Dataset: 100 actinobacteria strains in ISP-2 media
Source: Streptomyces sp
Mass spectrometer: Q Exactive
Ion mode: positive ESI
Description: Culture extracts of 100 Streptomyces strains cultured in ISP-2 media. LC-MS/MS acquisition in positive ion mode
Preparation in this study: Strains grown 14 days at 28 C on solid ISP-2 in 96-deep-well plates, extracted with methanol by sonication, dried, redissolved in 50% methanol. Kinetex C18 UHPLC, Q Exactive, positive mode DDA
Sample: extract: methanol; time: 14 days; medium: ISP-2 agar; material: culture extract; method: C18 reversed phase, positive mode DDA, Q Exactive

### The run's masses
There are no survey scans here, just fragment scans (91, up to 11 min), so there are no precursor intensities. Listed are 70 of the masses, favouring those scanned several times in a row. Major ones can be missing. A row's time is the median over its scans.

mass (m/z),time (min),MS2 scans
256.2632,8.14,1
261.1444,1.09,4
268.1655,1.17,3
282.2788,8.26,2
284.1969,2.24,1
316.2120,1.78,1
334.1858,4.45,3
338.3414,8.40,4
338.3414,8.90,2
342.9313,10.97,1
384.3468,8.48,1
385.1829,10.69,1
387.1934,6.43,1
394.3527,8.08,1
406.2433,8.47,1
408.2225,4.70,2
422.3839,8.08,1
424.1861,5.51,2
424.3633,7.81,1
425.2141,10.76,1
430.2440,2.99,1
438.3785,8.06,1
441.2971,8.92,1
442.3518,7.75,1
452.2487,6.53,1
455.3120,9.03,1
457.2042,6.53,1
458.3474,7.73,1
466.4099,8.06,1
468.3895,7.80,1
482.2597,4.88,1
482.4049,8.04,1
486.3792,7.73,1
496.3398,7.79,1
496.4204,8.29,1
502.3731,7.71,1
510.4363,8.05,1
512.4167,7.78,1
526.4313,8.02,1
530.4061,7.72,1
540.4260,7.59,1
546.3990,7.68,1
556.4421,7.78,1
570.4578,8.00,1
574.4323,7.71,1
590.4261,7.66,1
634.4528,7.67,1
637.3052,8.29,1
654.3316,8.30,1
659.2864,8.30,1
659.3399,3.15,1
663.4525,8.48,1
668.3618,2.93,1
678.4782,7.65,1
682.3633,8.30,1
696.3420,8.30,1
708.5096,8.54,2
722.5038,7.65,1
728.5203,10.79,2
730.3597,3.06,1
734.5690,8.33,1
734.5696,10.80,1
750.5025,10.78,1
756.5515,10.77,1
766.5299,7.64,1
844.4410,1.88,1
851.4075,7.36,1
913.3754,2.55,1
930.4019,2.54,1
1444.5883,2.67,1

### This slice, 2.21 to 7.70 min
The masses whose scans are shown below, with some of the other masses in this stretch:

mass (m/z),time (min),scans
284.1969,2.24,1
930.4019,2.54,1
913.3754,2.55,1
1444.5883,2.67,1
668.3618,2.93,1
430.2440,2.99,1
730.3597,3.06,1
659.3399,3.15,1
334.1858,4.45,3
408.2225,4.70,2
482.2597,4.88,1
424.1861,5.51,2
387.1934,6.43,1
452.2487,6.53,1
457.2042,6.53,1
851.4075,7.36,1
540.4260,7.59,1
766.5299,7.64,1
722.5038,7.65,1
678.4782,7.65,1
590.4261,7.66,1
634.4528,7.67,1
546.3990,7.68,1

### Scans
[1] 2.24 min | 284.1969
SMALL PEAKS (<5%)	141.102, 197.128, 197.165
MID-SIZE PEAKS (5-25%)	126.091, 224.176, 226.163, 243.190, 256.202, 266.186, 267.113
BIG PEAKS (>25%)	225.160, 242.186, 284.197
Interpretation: C14H26N3O3+; most likely C14H25N3O3 as [M+H]+. No structure assigned.
Structure candidates for C14H25N3O3 [M+H]+, most likely first: CC(=O)NCCCCC1NC(=O)C(CC(C)C)NC1=O (in silico), p=13%; none of these, p=87%
Assigned peaks: m/z 284.197 precursor; m/z 266.186 C14H24N3O2+ (loss of H2O); m/z 256.202 C13H26N3O2+ (loss of CO); m/z 242.186 C12H24N3O2+ (loss of C2H2O); m/z 225.160 C12H21N2O2+ (loss of C2H5NO); m/z 224.176 C12H22N3O+ (loss of C2H4O2); m/z 197.165 C11H21N2O+ (loss of C3H5NO2); m/z 197.128 C10H17N2O2+ (loss of C4H9NO); m/z 126.091 C7H12NO+

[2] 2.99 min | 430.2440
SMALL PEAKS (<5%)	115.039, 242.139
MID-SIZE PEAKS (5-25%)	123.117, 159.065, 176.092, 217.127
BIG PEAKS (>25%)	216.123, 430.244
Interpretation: [M+H]+ of C21H35NO8, probably COC(=O)CCC(=O)OCCN1C(C)(C)CC(OC(=O)CCC(=O)OC)CC1(C)C. Likely class: Carboxylic acids and derivatives.
Structure candidates for C21H35NO8 [M+H]+, most likely first: COC(=O)CCC(=O)OCCN1C(C)(C)CC(OC(=O)CCC(=O)OC)CC1(C)C, p=78%; none of these, p=22%
Assigned peaks: m/z 430.244 precursor; m/z 216.123 C10H18NO4+; m/z 176.092 C7H14NO4+; m/z 159.065 C7H11O4+; m/z 123.117 C9H15+

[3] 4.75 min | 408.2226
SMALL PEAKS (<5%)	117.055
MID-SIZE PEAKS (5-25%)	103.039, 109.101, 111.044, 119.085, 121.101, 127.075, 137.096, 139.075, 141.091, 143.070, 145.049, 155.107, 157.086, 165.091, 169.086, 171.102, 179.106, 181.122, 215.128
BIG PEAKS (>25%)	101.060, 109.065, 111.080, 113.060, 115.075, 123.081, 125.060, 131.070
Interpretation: C18H34NO9+; most likely C18H30O9 as [M+NH4]+. No structure assigned.
Assigned peaks: m/z 215.128 C11H19O4+; m/z 181.122 C11H17O2+; m/z 179.106 C11H15O2+; m/z 171.102 C9H15O3+; m/z 169.086 C9H13O3+; m/z 165.091 C10H13O2+; m/z 157.086 C8H13O3+; m/z 155.107 C9H15O2+; m/z 145.049 C6H9O4+; m/z 143.070 C7H11O3+; m/z 141.091 C8H13O2+; m/z 139.075 C8H11O2+; m/z 137.096 C9H13O+; m/z 131.070 C6H11O3+; m/z 127.075 C7H11O2+; m/z 125.060 C7H9O2+; m/z 121.101 C9H13+; m/z 119.085 C9H11+; m/z 117.055 C5H9O3+; m/z 115.075 C6H11O2+; m/z 113.060 C6H9O2+; m/z 111.080 C7H11O+; m/z 111.044 C6H7O2+; m/z 109.101 C8H13+; m/z 109.065 C7H9O+; m/z 103.039 C4H7O3+; m/z 101.060 C5H9O2+

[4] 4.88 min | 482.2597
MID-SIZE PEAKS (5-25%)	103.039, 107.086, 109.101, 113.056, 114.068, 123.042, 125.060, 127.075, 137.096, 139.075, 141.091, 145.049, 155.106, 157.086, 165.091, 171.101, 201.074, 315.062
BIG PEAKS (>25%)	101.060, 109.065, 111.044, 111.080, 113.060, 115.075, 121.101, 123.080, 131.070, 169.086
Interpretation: Tentative formulas, best first: C21H40NO11+ 0.79. The first would be C21H36O11 as [M+NH4]+. Assuming C21H40NO11+: assigned ions: 171.101 C9H15O3+, 169.086 C9H13O3+, 165.091 C10H13O2+, 157.086 C8H13O3+, 155.106 C9H15O2+, 145.049 C6H9O4+, 141.091 C8H13O2+, 139.075 C8H11O2+, 137.096 C9H13O+, 131.070 C6H11O3+, 127.075 C7H11O2+, 125.060 C7H9O2+, 121.101 C9H13+, 115.075 C6H11O2+, 113.060 C6H9O2+, 111.080 C7H11O+, 111.044 C6H7O2+, 109.101 C8H13+, 109.065 C7H9O+, 107.086 C8H11+, 103.039 C4H7O3+, 101.060 C5H9O2+.

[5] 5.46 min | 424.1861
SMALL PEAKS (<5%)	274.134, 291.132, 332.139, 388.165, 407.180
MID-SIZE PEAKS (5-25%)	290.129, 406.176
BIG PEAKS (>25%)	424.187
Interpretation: Tentative composition C23H26N3O5+.
Assigned peaks: m/z 424.187 precursor; m/z 406.176 C23H24N3O4+ (loss of H2O); m/z 388.165 C23H22N3O3+ (loss of 2 H2O); m/z 332.139 C20H18N3O2+ (loss of C3H8O3); m/z 290.129 C18H16N3O+; m/z 274.134 C18H16N3+

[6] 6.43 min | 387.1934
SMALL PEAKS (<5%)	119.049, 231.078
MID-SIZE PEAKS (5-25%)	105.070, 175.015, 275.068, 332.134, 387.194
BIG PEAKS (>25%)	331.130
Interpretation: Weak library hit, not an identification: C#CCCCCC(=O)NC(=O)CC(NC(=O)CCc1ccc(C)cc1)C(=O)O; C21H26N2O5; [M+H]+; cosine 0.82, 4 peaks. Tentative formulas, best first: C19H32O6P+ 0.44. Mass differences fit C4H8 to 331.130. Small ions: 105.070 C8H9+.

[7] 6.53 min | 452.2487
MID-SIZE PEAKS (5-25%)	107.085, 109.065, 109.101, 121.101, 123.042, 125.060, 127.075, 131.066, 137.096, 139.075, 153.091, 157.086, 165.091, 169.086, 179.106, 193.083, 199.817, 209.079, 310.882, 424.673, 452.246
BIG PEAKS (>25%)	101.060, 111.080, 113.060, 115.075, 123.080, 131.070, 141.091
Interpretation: Tentative composition C20H38NO10+.
Assigned peaks: m/z 452.246 precursor; m/z 179.106 C11H15O2+; m/z 169.086 C9H13O3+; m/z 165.091 C10H13O2+; m/z 157.086 C8H13O3+; m/z 153.091 C9H13O2+; m/z 141.091 C8H13O2+; m/z 139.075 C8H11O2+; m/z 137.096 C9H13O+; m/z 131.070 C6H11O3+; m/z 127.075 C7H11O2+; m/z 125.060 C7H9O2+; m/z 121.101 C9H13+; m/z 115.075 C6H11O2+; m/z 113.060 C6H9O2+; m/z 111.080 C7H11O+; m/z 109.101 C8H13+; m/z 109.065 C7H9O+; m/z 107.085 C8H11+; m/z 101.060 C5H9O2+

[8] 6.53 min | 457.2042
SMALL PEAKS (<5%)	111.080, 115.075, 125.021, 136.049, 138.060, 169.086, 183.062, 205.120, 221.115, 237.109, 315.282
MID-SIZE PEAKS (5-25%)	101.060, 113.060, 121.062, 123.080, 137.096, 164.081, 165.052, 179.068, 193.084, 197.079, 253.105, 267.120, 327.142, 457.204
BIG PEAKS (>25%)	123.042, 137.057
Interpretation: C20H34NaO10+; most likely C20H34O10 as [M+Na]+. No structure assigned.
Assigned peaks: m/z 457.204 precursor; m/z 327.142 C14H24NaO7+; m/z 267.120 C12H20NaO5+; m/z 253.105 C11H18NaO5+; m/z 221.115 C11H18NaO3+; m/z 197.079 C8H14NaO4+; m/z 193.084 C9H14NaO3+; m/z 179.068 C8H12NaO3+; m/z 165.052 C7H10NaO3+; m/z 137.096 C9H13O+; m/z 137.057 C6H10NaO2+; m/z 125.021 C4H6NaO3+; m/z 121.062 C6H10NaO+; m/z 113.060 C6H9O2+; m/z 101.060 C5H9O2+

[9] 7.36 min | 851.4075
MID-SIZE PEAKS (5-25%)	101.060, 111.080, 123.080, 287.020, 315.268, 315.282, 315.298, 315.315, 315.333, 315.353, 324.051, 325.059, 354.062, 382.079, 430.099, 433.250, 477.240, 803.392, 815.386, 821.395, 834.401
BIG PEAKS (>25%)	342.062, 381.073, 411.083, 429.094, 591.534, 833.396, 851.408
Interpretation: Mass differences fit H2O to 833.396.

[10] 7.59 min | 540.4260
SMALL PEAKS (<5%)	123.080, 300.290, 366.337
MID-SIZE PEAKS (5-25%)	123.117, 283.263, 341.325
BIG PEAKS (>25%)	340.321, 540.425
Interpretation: C31H58NO6+; most likely C31H57NO6 as [M+H]+. No structure assigned. Likely class: Fatty Acyls.
Structure candidates for C31H57NO6 [M+H]+, most likely first: CCCCCCCCCCCCCCCC(=O)OCCN1C(C)(C)CC(OC(=O)CCC(=O)O)CC1(C)C (in silico), p=23%; none of these, p=77%
Assigned peaks: m/z 540.425 precursor; m/z 340.321 C21H42NO2+; m/z 300.290 C18H38NO2+; m/z 283.263 C18H35O2+; m/z 123.117 C9H15+

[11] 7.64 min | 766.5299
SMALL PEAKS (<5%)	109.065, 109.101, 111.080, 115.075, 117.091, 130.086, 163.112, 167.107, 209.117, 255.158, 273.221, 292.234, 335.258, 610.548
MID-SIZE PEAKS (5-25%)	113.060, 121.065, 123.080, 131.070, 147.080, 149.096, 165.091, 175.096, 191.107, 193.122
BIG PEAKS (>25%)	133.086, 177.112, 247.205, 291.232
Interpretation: [M+NH4]+ of C39H72O13; a weak lead is CCCCCCCCCc1ccc(OCCOCCOCCOCCOCCOCCOCCOCCOCCOCCOCCOCCO)cc1 or something close to it. Likely class: Phenol ethers.
Structure candidates for C39H72O13 [M+NH4]+, most likely first: CCCCCCCCCc1ccc(OCCOCCOCCOCCOCCOCCOCCOCCOCCOCCOCCOCCO)cc1, p=36%; CCC(C)CCC(CC)c1ccc(OCCOCCOCCOCCOCCOCCOCCOCCOCCOCCOCCOCCO)cc1, p=4%; CCCCCCC(C)(C)c1ccc(OCCOCCOCCOCCOCCOCCOCCOCCOCCOCCOCCOCCO)cc1, p=3%; none of these, p=57%
Assigned peaks: m/z 291.232 C19H31O2+; m/z 273.221 C19H29O+; m/z 247.205 C17H27O+; m/z 209.117 C12H17O3+; m/z 193.122 C12H17O2+; m/z 191.107 C12H15O2+; m/z 177.112 C8H17O4+; m/z 175.096 C8H15O4+; m/z 167.107 C10H15O2+; m/z 165.091 C10H13O2+; m/z 163.112 C11H15O+; m/z 149.096 C10H13O+; m/z 147.080 C10H11O+; m/z 133.086 C6H13O3+; m/z 131.070 C6H11O3+; m/z 121.065 C8H9O+; m/z 115.075 C6H11O2+; m/z 113.060 C6H9O2+

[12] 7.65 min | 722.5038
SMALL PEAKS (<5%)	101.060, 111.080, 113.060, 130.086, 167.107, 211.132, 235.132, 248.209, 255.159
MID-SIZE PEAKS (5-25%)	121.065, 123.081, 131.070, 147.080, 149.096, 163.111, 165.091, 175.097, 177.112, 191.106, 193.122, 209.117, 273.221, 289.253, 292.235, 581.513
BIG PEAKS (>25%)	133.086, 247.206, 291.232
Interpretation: [M+NH4]+ of C37H68O12; a weak lead is CCCCCCCCCc1ccc(OCCOCCOCCOCCOCCOCCOCCOCCOCCOCCOCCO)cc1 or something close to it.
Structure candidates for C37H68O12 [M+NH4]+, most likely first: CCCCCCCCCc1ccc(OCCOCCOCCOCCOCCOCCOCCOCCOCCOCCOCCO)cc1, p=39%; CCCCCCC(C)(C)c1ccc(OCCOCCOCCOCCOCCOCCOCCOCCOCCOCCOCCO)cc1, p=5%; CCC(C)CCC(CC)c1ccc(OCCOCCOCCOCCOCCOCCOCCOCCOCCOCCOCCO)cc1, p=5%; CCCCCC(C)(CC)c1ccc(OCCOCCOCCOCCOCCOCCOCCOCCOCCOCCOCCO)cc1, p=4%; none of these, p=47%
Assigned peaks: m/z 581.513 C36H69O5+; m/z 291.232 C19H31O2+; m/z 289.253 C20H33O+; m/z 273.221 C19H29O+; m/z 247.206 C17H27O+; m/z 235.132 C14H19O3+; m/z 211.132 C12H19O3+; m/z 209.117 C12H17O3+; m/z 193.122 C12H17O2+; m/z 191.106 C12H15O2+; m/z 177.112 C8H17O4+; m/z 175.097 C8H15O4+; m/z 167.107 C10H15O2+; m/z 165.091 C10H13O2+; m/z 163.111 C11H15O+; m/z 149.096 C10H13O+; m/z 147.080 C10H11O+; m/z 133.086 C6H13O3+; m/z 131.070 C6H11O3+; m/z 121.065 C8H9O+; m/z 113.060 C6H9O2+

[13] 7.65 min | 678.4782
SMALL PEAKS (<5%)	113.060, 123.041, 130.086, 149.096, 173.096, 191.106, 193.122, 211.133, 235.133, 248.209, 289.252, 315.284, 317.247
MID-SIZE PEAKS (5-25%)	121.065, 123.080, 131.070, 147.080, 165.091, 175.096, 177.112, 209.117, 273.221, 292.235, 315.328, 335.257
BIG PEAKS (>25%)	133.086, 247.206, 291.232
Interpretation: [M+NH4]+ of C35H64O11; a weak lead is CCCCCCCCCc1ccc(OCCOCCOCCOCCOCCOCCOCCOCCOCCOCCO)cc1 or something close to it. Likely class: Phenol ethers.
Structure candidates for C35H64O11 [M+NH4]+, most likely first: CCCCCCCCCc1ccc(OCCOCCOCCOCCOCCOCCOCCOCCOCCOCCO)cc1, p=20%; CCCCCC(C)(CC)c1ccc(OCCOCCOCCOCCOCCOCCOCCOCCOCCOCCO)cc1, p=3%; none of these, p=77%
Assigned peaks: m/z 335.257 C21H35O3+; m/z 291.232 C19H31O2+; m/z 289.252 C20H33O+; m/z 273.221 C19H29O+; m/z 247.206 C17H27O+; m/z 211.133 C12H19O3+; m/z 209.117 C12H17O3+; m/z 191.106 C12H15O2+; m/z 177.112 C8H17O4+; m/z 175.096 C8H15O4+; m/z 165.091 C10H13O2+; m/z 147.080 C10H11O+; m/z 133.086 C6H13O3+; m/z 131.070 C6H11O3+; m/z 121.065 C8H9O+; m/z 113.060 C6H9O2+

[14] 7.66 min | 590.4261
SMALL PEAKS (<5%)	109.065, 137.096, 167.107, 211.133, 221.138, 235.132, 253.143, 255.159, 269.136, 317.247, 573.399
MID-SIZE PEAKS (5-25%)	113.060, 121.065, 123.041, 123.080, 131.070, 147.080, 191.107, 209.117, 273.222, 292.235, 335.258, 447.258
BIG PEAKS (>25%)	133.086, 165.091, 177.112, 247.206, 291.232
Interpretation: [M+NH4]+ of C31H56O9; a weak lead is CCCCCCCCCc1ccc(OCCOCCOCCOCCOCCOCCOCCOCCO)cc1 or something close to it.
Structure candidates for C31H56O9 [M+NH4]+, most likely first: CCCCCCCCCc1ccc(OCCOCCOCCOCCOCCOCCOCCOCCO)cc1, p=32%; CCCCCCC(C)(C)c1ccc(OCCOCCOCCOCCOCCOCCOCCOCCO)cc1, p=6%; CCC(C)CCC(CC)c1ccc(OCCOCCOCCOCCOCCOCCOCCOCCO)cc1, p=4%; CCCCC(CCCC)c1ccc(OCCOCCOCCOCCOCCOCCOCCOCCO)cc1, p=4%; CCCCCC(C)(CC)c1ccc(OCCOCCOCCOCCOCCOCCOCCOCCO)cc1, p=3%; none of these, p=51%
Assigned peaks: m/z 573.399 C31H57O9+ (loss of NH3); m/z 447.258 C22H39O9+; m/z 317.247 C21H33O2+; m/z 291.232 C19H31O2+; m/z 273.222 C19H29O+; m/z 253.143 C14H21O4+; m/z 247.206 C17H27O+; m/z 209.117 C12H17O3+; m/z 191.107 C12H15O2+; m/z 165.091 C10H13O2+; m/z 147.080 C10H11O+; m/z 131.070 C6H11O3+; m/z 121.065 C8H9O+; m/z 113.060 C6H9O2+

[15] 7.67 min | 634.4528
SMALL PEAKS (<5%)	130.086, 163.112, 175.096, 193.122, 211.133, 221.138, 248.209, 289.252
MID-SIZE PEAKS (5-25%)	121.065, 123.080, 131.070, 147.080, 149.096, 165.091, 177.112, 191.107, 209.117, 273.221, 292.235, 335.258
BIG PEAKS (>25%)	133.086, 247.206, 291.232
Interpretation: Tentatively Nonoxynol-9, CCCCCCCCCc1ccc(OCCOCCOCCOCCOCCOCCOCCOCCOCCO)cc1 (C33H60O10, [M+NH4]+). Likely class: Phenol ethers.
Structure candidates for C33H60O10 [M+NH4]+, most likely first: Nonoxynol-9, CCCCCCCCCc1ccc(OCCOCCOCCOCCOCCOCCOCCOCCOCCO)cc1, p=65%; CCC(C)CC(C)(CC)c1ccc(OCCOCCOCCOCCOCCOCCOCCOCCOCCO)cc1, p=6%; CCC(C)CCC(CC)c1ccc(OCCOCCOCCOCCOCCOCCOCCOCCOCCO)cc1, p=5%; CCCCCCC(C)(C)c1ccc(OCCOCCOCCOCCOCCOCCOCCOCCOCCO)cc1, p=4%; none of these, p=20%
Assigned peaks: m/z 335.258 C21H35O3+; m/z 291.232 C19H31O2+; m/z 273.221 C19H29O+; m/z 247.206 C17H27O+; m/z 211.133 C12H19O3+; m/z 209.117 C12H17O3+; m/z 193.122 C12H17O2+; m/z 191.107 C12H15O2+; m/z 177.112 C8H17O4+; m/z 165.091 C10H13O2+; m/z 163.112 C11H15O+; m/z 149.096 C10H13O+; m/z 147.080 C10H11O+; m/z 133.086 C6H13O3+; m/z 131.070 C6H11O3+; m/z 121.065 C8H9O+

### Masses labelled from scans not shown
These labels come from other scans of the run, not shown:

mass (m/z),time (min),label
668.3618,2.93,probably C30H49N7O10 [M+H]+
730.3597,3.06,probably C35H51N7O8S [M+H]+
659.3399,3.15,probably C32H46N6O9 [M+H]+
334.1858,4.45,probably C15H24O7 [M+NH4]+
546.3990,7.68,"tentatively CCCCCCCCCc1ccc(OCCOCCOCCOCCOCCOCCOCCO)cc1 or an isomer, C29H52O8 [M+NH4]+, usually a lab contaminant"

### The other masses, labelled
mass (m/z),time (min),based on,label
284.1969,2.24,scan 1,probably C14H25N3O3 [M+H]+
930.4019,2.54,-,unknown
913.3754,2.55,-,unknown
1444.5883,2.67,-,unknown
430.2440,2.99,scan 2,"likely COC(=O)CCC(=O)OCCN1C(C)(C)CC(OC(=O)CCC(=O)OC)CC1(C)C, C21H35NO8 [M+H]+, usually a lab contaminant"
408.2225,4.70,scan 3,probably C18H30O9 [M+NH4]+
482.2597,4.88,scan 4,unknown
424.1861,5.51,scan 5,tentatively C23H26N3O5+
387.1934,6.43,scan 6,unknown
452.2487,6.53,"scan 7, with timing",probably [M+NH4]+ of the molecule that gives 457.2042 (C20H34O10)
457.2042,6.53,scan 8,probably C20H34O10 [M+Na]+
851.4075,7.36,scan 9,unknown
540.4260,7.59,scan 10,probably C31H57NO6 [M+H]+
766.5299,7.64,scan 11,"tentatively CCCCCCCCCc1ccc(OCCOCCOCCOCCOCCOCCOCCOCCOCCOCCOCCOCCO)cc1 or an isomer, C39H72O13 [M+NH4]+, usually a lab contaminant"
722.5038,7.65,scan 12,"tentatively CCCCCCCCCc1ccc(OCCOCCOCCOCCOCCOCCOCCOCCOCCOCCOCCO)cc1 or an isomer, C37H68O12 [M+NH4]+, usually a lab contaminant"
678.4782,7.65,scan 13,"tentatively CCCCCCCCCc1ccc(OCCOCCOCCOCCOCCOCCOCCOCCOCCOCCO)cc1 or an isomer, C35H64O11 [M+NH4]+, usually a lab contaminant"
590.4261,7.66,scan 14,"tentatively CCCCCCCCCc1ccc(OCCOCCOCCOCCOCCOCCOCCOCCO)cc1 or an isomer, C31H56O9 [M+NH4]+, usually a lab contaminant"
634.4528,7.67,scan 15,"tentatively Nonoxynol-9, C33H60O10 [M+NH4]+, usually a lab contaminant"

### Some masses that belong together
- At 6.53 min, 2 masses probably come from one molecule, C20H34O10: 457.2042 [M+Na]+ and 452.2487 [M+NH4]+.